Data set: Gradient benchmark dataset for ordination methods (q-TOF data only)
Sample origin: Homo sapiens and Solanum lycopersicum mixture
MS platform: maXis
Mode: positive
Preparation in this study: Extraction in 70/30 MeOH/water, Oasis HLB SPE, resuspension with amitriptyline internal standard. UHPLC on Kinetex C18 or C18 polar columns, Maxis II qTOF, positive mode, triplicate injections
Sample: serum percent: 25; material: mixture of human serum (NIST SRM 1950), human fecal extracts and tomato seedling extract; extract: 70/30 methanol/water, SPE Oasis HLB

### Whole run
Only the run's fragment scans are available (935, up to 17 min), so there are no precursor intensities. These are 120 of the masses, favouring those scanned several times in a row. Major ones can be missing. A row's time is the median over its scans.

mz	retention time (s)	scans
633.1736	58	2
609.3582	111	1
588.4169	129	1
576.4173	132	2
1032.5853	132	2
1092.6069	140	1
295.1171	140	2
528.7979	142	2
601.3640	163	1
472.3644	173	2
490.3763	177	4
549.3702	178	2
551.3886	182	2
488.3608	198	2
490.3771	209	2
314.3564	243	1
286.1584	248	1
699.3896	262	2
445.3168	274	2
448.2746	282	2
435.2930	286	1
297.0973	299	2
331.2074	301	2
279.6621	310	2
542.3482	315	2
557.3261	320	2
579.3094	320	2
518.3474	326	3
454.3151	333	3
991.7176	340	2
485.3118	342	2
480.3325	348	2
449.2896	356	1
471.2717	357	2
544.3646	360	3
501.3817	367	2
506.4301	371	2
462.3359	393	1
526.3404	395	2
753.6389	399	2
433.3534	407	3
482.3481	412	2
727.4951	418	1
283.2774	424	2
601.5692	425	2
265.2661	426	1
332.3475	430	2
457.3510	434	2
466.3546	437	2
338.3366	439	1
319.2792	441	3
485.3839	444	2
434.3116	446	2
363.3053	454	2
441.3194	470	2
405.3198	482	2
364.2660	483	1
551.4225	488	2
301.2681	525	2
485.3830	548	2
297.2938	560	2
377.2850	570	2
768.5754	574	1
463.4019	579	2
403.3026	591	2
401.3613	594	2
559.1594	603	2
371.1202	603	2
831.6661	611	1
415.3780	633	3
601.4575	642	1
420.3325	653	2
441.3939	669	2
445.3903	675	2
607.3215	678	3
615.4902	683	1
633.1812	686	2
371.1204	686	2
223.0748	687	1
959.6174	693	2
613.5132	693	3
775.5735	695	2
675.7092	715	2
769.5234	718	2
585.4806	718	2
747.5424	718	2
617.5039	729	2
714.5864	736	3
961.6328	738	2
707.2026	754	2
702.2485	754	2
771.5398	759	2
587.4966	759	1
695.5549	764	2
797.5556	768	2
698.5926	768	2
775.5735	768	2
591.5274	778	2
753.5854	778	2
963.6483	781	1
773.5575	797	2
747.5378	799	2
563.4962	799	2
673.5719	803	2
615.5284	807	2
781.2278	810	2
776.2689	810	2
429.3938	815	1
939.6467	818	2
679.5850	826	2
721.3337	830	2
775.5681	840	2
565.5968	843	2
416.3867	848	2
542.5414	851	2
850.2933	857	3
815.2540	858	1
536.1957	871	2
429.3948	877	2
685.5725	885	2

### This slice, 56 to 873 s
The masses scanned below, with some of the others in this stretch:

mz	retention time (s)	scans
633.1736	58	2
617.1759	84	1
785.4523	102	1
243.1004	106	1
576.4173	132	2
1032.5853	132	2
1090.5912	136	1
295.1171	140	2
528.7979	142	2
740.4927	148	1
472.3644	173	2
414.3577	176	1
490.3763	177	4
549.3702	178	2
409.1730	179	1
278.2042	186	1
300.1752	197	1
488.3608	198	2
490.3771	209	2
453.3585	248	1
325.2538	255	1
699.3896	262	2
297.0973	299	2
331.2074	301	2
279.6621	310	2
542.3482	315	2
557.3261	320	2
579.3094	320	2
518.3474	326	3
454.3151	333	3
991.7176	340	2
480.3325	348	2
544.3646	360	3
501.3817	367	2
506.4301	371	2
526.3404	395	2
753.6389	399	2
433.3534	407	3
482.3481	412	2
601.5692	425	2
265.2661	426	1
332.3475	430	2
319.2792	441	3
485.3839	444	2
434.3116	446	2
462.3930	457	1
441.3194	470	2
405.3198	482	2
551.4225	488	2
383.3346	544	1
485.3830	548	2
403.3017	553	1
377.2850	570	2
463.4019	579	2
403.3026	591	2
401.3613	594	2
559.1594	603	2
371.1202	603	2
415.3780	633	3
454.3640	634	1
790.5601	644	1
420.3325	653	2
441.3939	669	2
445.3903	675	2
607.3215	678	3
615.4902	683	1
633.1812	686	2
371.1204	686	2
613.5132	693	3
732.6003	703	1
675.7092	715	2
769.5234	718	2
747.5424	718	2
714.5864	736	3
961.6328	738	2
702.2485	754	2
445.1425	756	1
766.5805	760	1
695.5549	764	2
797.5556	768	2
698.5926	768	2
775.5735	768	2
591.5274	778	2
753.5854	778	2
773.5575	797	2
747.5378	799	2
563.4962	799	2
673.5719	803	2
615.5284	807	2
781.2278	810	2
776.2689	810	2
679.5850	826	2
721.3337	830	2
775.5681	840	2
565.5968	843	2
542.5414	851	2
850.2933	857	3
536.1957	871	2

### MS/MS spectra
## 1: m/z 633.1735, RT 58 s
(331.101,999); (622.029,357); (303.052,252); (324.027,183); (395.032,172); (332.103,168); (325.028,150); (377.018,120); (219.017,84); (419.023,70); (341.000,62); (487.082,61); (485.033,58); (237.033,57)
Tentative composition C28H34NaO15+. This scan alone may not settle the call. Estimated probability 0.56.
Annotated peaks: 487.082: C21H20NaO12+ loss of C7H14O3; 341.000: C9H9O14+
Chance of each structure for C28H34O15 [M+Na]+: Hesperidin, COc1ccc(C2CC(=O)c3c(O)cc(OC4OC(COC5OC(C)C(O)C(O)C5O)C(O)C(O)C4O)cc3O2)cc1O, p=0.13; other, p=0.87

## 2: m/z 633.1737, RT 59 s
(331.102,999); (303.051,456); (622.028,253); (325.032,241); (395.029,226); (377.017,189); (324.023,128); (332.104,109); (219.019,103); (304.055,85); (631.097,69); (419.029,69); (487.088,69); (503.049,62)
Tentative composition C28H34NaO15+. This scan alone may not settle the call. Estimated probability 0.54.
Annotated peaks: 503.049: C20H16NaO14+ loss of C8H18O; 487.088: C21H20NaO12+ loss of C7H14O3; 419.029: C18H11O12+; 377.017: C16H9O11+; 303.051: C15H11O7+
Chance of each structure for C28H34O15 [M+Na]+: Hesperidin, COc1ccc(C2CC(=O)c3c(O)cc(OC4OC(COC5OC(C)C(O)C(O)C5O)C(O)C(O)C4O)cc3O2)cc1O, p=0.11; other, p=0.89

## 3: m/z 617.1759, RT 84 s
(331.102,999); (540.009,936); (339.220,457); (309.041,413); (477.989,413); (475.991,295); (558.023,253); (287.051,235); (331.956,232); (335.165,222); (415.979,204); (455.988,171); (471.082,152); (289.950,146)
Tentative composition C24H34NaO17+. This scan alone may not settle the call. Estimated probability 0.77.
Annotated peaks: 339.220: C19H31O5+

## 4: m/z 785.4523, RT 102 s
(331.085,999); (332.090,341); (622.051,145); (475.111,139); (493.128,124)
Likely formula C44H64O12 ([M+H]+, ion C44H65O12+). Estimated probability 0.71.
Chance of each structure for C44H64O12 [M+H]+: CC=C(C)C(CCC(C)CCCC(C)C(C)CCC(C)C)OC1C(CO)OC(Oc2cc(O)c3c(=O)c(O)c(-c4ccc(OC)c(OC)c4)oc3c2)C(O)C1O, p=0.10; other, p=0.90

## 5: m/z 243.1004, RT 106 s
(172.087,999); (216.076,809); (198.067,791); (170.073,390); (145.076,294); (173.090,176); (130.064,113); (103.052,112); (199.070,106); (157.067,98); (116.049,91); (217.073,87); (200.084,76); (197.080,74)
Likely formula C11H10N6O ([M+H]+, ion C11H11N6O+). Estimated probability 0.71.
Annotated peaks: 172.087: C10H10N3+ loss of CHN3O; 170.073: C10H8N3+ loss of CH3N3O; 145.076: C9H9N2+ loss of C2H2N4O; 116.049: C8H6N+ loss of C3H5N5O

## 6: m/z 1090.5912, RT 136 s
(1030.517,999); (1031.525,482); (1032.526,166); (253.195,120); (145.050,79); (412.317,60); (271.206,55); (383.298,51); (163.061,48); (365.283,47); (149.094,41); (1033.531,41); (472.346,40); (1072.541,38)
Tentative composition C55H89NNaO19+. Estimated probability 0.56.
Annotated peaks: 1031.525: C52H80NaO19+ loss of C3H9N; 383.298: C26H39O2+; 163.061: C6H11O5+; 145.050: C6H9O4+

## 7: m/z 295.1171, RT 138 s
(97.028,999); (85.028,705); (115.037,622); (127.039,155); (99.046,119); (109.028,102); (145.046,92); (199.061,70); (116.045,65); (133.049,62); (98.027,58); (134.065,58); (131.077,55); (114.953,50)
Tentative composition C10H19N2O8+. This scan alone may not settle the call. Estimated probability 0.68.
Annotated peaks: 199.061: C9H11O5+; 133.049: C5H9O4+ loss of C5H10N2O4; 127.039: C6H7O3+ loss of C4H12N2O5; 115.037: C5H7O3+ loss of C5H12N2O5; 109.028: C6H5O2+; 99.046: C5H7O2+ loss of C5H12N2O6; 97.028: C5H5O2+ loss of C5H14N2O6; 85.028: C4H5O2+
Chance of each structure for C10H15NO8 [M+NH4]+: O=C1CCC(=O)N1OC1OC(CO)C(O)C(O)C1O, p=0.25; N#CC(CC(=O)O)OC1OC(CO)C(O)C(O)C1O (in silico), p=0.03; other, p=0.72

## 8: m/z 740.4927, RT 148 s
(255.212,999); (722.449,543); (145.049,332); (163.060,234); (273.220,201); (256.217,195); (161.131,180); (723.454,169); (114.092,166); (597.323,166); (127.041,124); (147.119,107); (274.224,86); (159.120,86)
Tentative composition C40H70NO11+. Estimated probability 0.66.
Annotated peaks: 597.323: C31H49O11+ loss of C9H21N; 273.220: C19H29O+; 255.212: C19H27+; 163.060: C6H11O5+; 161.131: C12H17+; 147.119: C11H15+; 145.049: C6H9O4+; 114.092: C6H12NO+

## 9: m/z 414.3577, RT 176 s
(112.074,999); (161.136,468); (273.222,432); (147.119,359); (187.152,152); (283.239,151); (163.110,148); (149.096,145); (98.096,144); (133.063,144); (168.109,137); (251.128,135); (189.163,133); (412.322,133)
Tentative composition C24H48NO4+.

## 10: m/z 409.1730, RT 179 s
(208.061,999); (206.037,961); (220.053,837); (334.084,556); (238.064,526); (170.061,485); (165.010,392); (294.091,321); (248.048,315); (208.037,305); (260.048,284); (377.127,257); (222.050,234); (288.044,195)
Likely metal adduct ion. Estimated probability 0.66.

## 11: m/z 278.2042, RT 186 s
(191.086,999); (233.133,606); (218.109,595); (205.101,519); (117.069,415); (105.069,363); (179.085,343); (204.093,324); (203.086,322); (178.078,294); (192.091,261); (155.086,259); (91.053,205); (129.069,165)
Reads as calcium adduct ion (CaC12H32NO3+). Estimated probability 0.51.

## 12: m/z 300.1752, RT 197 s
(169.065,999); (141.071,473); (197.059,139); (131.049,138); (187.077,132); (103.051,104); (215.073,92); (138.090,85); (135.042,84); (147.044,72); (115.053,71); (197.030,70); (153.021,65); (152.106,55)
Tentative composition C20H23NNa+. This ion alone may not settle the call. Much of the strong signal is not assigned to this ion.

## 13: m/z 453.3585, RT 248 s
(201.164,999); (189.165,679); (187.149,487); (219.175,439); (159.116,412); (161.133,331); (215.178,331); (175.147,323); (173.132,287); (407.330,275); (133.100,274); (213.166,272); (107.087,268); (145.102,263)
[M+H]+ of C27H48O5; a weak lead is 5beta-cholestane-3alpha,7alpha,12alpha,24,26-pentol, CC(CO)C(O)CCC(C)C1CCC2C3C(O)CC4CC(O)CCC4(C)C3CC(O)C12C or something close to it. Estimated probability 0.53. Likely class: Steroids and steroid derivatives.
Annotated peaks: 219.175: C15H23O+; 215.178: C16H23+; 213.166: C16H21+; 201.164: C15H21+; 189.165: C14H21+; 187.149: C14H19+; 175.147: C13H19+; 173.132: C13H17+; 161.133: C12H17+; 159.116: C12H15+; 145.102: C11H13+; 133.100: C10H13+; 107.087: C8H11+

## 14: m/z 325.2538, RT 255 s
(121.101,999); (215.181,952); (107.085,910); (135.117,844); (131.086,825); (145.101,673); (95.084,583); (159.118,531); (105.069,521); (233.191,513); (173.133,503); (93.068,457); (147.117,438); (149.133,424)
Tentative composition C21H34NaO+. This ion alone may not settle the call. Estimated probability 0.86.
Annotated peaks: 233.191: C16H25O+ loss of C5H9Na; 215.181: C16H23+ loss of C5H11NaO; 173.133: C13H17+ loss of C8H17NaO; 159.118: C12H15+ loss of C9H19NaO; 149.133: C11H17+ loss of C10H17NaO; 147.117: C11H15+ loss of C10H19NaO; 145.101: C11H13+ loss of C10H21NaO; 135.117: C10H15+ loss of C11H19NaO; 131.086: C10H11+ loss of C11H23NaO; 121.101: C9H13+

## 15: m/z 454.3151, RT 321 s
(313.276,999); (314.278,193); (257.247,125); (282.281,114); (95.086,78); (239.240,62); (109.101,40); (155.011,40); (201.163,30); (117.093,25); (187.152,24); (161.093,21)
Tentative composition C25H44NO6+. The call may need more than this one scan. Estimated probability 0.51.
Annotated peaks: 282.281: C18H36NO+ loss of C7H8O5; 257.247: C16H33O2+ loss of C9H11NO4; 95.086: C7H11+

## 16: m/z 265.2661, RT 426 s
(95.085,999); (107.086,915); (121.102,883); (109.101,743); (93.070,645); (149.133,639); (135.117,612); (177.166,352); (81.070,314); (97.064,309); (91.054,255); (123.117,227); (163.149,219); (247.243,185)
Tentative composition C17H33N2+. Estimated probability 0.64.
Annotated peaks: 163.149: C12H19+ loss of C5H14N2; 149.133: C11H17+ loss of C6H16N2; 135.117: C10H15+ loss of C7H18N2; 123.117: C9H15+ loss of C8H18N2; 121.102: C9H13+ loss of C8H20N2; 109.101: C8H13+ loss of C9H20N2; 107.086: C8H11+ loss of C9H22N2; 95.085: C7H11+ loss of C10H22N2; 93.070: C7H9+ loss of C10H24N2; 91.054: C7H7+; 81.070: C6H9+ loss of C11H24N2

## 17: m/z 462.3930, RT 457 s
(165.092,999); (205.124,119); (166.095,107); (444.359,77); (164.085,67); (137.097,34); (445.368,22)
Composition C29H52NO3+; not identified further. Estimated probability 0.94.
Annotated peaks: 205.124: C13H17O2+; 165.092: C10H13O2+

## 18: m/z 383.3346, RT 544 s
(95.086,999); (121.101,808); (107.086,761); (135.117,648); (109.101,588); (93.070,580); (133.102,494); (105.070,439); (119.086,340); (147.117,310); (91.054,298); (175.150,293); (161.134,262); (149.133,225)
Composition C27H43O+; not identified further. Estimated probability 1.00. Likely class: Steroids and steroid derivatives.
Annotated peaks: 175.150: C13H19+; 149.133: C11H17+; 147.117: C11H15+; 135.117: C10H15+; 133.102: C10H13+; 121.101: C9H13+; 119.086: C9H11+; 109.101: C8H13+; 107.086: C8H11+; 105.070: C8H9+; 95.086: C7H11+; 93.070: C7H9+; 91.054: C7H7+
Chance of each structure for C27H46O3 [M+H-2H2O]+: Dihydroxycholesterol, CC(CCCC(C)C1CCC2C3CC=C4CC(O)CCC4(C)C3CCC12C)C(O)O, p=0.06; CC(CCCC(C)C1CCC2C3CC=C4CC(O)CCC4(C)C3CCC12C)COO, p=0.04; other, p=0.90

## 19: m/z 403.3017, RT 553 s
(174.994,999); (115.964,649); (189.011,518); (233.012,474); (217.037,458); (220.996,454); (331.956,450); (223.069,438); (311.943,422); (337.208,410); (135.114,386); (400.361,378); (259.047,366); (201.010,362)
Tentative composition C22H43O6+. This scan alone may not settle the call.

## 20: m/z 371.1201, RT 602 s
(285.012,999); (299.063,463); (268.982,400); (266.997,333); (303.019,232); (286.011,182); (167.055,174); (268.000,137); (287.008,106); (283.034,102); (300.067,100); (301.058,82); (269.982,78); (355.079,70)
Likely siloxane background ion. Estimated probability 0.95.

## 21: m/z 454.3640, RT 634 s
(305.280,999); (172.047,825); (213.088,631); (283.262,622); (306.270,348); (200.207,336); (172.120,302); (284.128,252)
Composition C28H49NNaO2+; not identified further. This ion alone may not settle the call. Estimated probability 0.95.
Annotated peaks: 283.262: C18H35O2+ loss of C10H14NNa

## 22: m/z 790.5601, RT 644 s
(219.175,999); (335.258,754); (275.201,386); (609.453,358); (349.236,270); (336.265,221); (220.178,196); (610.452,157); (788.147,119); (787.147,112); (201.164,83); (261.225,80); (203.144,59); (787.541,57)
Tentative composition C42H81NO10P+. Estimated probability 0.57.
Annotated peaks: 349.236: C21H33O4+; 335.258: C21H35O3+; 275.201: C18H27O2+; 219.175: C15H23O+; 203.144: C14H19O+; 201.164: C15H21+

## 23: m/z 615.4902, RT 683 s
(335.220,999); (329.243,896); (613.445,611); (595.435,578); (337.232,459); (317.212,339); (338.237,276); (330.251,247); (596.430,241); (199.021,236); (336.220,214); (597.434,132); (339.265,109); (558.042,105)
Tentative composition C39H65O5+. What was isolated is the M+2 isotope of that ion.

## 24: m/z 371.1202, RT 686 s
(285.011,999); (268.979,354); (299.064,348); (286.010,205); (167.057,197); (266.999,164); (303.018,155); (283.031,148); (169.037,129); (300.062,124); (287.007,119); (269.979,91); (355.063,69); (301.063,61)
Likely siloxane background ion. Estimated probability 0.95.

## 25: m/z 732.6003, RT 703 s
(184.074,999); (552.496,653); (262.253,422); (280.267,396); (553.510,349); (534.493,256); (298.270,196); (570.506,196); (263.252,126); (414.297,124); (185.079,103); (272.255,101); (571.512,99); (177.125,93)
Tentative composition C40H83N3O6P+. Estimated probability 0.51.
Annotated peaks: 298.270: C18H36NO2+; 272.255: C16H34NO2+; 262.253: C18H32N+; 177.125: C7H17N2O3+

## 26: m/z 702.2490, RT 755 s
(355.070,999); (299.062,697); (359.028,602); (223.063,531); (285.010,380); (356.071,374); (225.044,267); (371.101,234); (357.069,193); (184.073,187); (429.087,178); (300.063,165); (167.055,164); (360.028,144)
Likely siloxane background ion. Estimated probability 0.95.

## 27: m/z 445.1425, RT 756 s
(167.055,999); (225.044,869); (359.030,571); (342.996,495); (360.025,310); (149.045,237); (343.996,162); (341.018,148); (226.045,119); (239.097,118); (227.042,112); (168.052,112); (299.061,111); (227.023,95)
Likely siloxane background ion. Estimated probability 0.95.

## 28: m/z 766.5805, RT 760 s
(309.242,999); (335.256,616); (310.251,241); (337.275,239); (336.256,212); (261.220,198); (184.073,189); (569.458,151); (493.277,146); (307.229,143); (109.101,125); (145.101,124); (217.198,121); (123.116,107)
Tentative composition C44H81NO7P+. Estimated probability 0.71.
Annotated peaks: 337.275: C21H37O3+; 335.256: C21H35O3+; 309.242: C19H33O3+; 261.220: C18H29O+; 184.073: C5H15NO4P+; 145.101: C11H13+; 123.116: C9H15+; 109.101: C8H13+

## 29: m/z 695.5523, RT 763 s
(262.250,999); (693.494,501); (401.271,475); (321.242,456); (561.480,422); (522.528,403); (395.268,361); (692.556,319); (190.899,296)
Likely inorganic or metal-containing ion. This scan alone may not settle the call. Estimated probability 0.73.

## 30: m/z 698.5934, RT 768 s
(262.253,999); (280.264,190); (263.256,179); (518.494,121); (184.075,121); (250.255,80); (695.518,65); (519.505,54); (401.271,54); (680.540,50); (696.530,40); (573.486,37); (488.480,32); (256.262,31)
Tentative composition C41H80NO7+. Estimated probability 0.72.
Annotated peaks: 518.494: C34H64NO2+ loss of C7H16O5; 280.264: C18H34NO+; 262.253: C18H32N+; 250.255: C17H32N+; 184.075: C12H10NO+

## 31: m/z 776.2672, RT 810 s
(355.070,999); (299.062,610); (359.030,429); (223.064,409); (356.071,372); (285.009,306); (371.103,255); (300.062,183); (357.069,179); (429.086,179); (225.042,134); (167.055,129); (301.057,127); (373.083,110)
Likely siloxane background ion. Estimated probability 0.95.

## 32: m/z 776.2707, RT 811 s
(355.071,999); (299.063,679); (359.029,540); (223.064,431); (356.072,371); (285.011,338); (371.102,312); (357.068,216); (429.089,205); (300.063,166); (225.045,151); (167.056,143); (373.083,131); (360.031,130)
Likely siloxane background ion. Estimated probability 0.95.

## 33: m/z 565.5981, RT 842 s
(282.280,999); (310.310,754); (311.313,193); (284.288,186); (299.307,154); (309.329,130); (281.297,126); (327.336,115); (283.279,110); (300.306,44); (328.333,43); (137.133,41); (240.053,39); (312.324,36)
Likely formula C37H76N2O ([M+H]+, ion C37H77N2O+). Estimated probability 0.97.
Annotated peaks: 327.336: C20H43N2O+; 310.310: C20H40NO+; 309.329: C20H41N2+; 299.307: C18H39N2O+; 282.280: C18H36NO+; 281.297: C18H37N2+; 137.133: C10H17+

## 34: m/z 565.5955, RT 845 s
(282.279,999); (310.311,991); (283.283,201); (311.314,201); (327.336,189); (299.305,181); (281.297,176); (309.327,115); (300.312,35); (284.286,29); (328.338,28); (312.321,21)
Likely formula C37H76N2O ([M+H]+, ion C37H77N2O+). Estimated probability 0.97.
Annotated peaks: 327.336: C20H43N2O+; 310.311: C20H40NO+; 309.327: C20H41N2+; 299.305: C18H39N2O+; 282.279: C18H36NO+; 281.297: C18H37N2+

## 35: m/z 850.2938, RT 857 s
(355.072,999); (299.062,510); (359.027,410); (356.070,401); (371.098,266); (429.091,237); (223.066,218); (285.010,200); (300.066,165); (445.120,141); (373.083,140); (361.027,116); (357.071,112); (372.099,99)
Likely siloxane background ion. Estimated probability 0.95.

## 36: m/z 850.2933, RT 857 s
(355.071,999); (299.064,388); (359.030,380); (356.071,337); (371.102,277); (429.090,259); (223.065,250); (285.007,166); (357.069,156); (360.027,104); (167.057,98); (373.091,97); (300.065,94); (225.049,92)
Likely siloxane background ion. Estimated probability 0.95.

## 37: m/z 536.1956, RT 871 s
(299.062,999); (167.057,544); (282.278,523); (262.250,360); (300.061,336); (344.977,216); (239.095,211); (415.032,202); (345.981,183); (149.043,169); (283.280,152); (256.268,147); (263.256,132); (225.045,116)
Likely siloxane background ion. This scan alone may not settle the call. Estimated probability 0.86.

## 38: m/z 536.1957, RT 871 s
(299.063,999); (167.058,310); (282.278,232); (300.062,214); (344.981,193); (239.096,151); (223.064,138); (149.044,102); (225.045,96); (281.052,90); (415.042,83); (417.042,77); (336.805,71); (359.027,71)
Likely siloxane background ion. Estimated probability 0.95.

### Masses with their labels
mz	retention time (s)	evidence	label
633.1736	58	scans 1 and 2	tentatively C28H34NaO15+
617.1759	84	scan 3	tentatively C24H34NaO17+
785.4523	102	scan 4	probably C44H64O12 [M+H]+
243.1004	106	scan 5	probably C11H10N6O [M+H]+
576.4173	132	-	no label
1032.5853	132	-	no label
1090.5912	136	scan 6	tentatively C55H89NNaO19+
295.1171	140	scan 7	tentatively C10H19N2O8+
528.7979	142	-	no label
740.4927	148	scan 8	tentatively C40H70NO11+
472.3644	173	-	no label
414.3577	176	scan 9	tentatively C24H48NO4+
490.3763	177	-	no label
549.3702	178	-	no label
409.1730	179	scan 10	probably a metal adduct ion
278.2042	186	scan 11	probably a calcium adduct ion
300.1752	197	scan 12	tentatively C20H23NNa+ (the spectrum may be mixed)
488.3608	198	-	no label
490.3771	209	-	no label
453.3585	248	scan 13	tentatively 5beta-cholestane-3alpha,7alpha,12alpha,24,26-pentol or an isomer, C27H48O5 [M+H]+
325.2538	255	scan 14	tentatively C21H34NaO+
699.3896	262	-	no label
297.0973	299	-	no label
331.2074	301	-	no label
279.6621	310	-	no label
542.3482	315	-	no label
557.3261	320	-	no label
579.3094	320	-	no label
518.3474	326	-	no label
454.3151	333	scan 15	tentatively C25H44NO6+
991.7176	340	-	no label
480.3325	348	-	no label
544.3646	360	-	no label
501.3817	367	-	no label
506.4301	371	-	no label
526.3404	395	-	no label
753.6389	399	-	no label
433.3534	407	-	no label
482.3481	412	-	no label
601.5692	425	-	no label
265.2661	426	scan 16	tentatively C17H33N2+
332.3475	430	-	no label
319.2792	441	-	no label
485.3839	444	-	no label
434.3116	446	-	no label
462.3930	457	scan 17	C29H52NO3+
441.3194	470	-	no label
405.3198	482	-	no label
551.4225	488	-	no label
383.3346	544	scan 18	C27H43O+
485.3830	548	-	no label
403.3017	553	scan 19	tentatively C22H43O6+
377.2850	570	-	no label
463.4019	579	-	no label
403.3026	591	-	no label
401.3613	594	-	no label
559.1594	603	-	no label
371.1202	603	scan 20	probably a siloxane background ion
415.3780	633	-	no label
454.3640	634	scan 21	probably C28H49NNaO2+
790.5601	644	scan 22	tentatively C42H81NO10P+
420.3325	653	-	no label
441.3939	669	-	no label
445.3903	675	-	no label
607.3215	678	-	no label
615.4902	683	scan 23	perhaps an isotope peak of C39H65O5+
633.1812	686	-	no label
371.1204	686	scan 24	probably a siloxane background ion
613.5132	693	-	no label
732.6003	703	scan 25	tentatively C40H83N3O6P+
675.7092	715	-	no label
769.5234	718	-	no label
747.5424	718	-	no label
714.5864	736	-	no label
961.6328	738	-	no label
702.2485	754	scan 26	probably a siloxane background ion
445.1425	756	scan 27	probably a siloxane background ion
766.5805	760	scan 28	tentatively C44H81NO7P+
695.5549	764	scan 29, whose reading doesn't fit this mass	no label
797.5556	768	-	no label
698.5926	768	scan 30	tentatively C41H80NO7+
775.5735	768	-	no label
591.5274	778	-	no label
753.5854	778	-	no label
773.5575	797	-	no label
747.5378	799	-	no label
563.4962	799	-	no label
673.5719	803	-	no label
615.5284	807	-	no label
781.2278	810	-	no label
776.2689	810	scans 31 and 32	probably a siloxane background ion
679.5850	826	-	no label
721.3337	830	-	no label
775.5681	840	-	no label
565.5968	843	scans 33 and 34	probably C37H76N2O [M+H]+
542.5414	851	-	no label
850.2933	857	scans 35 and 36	probably a siloxane background ion
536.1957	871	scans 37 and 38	probably a siloxane background ion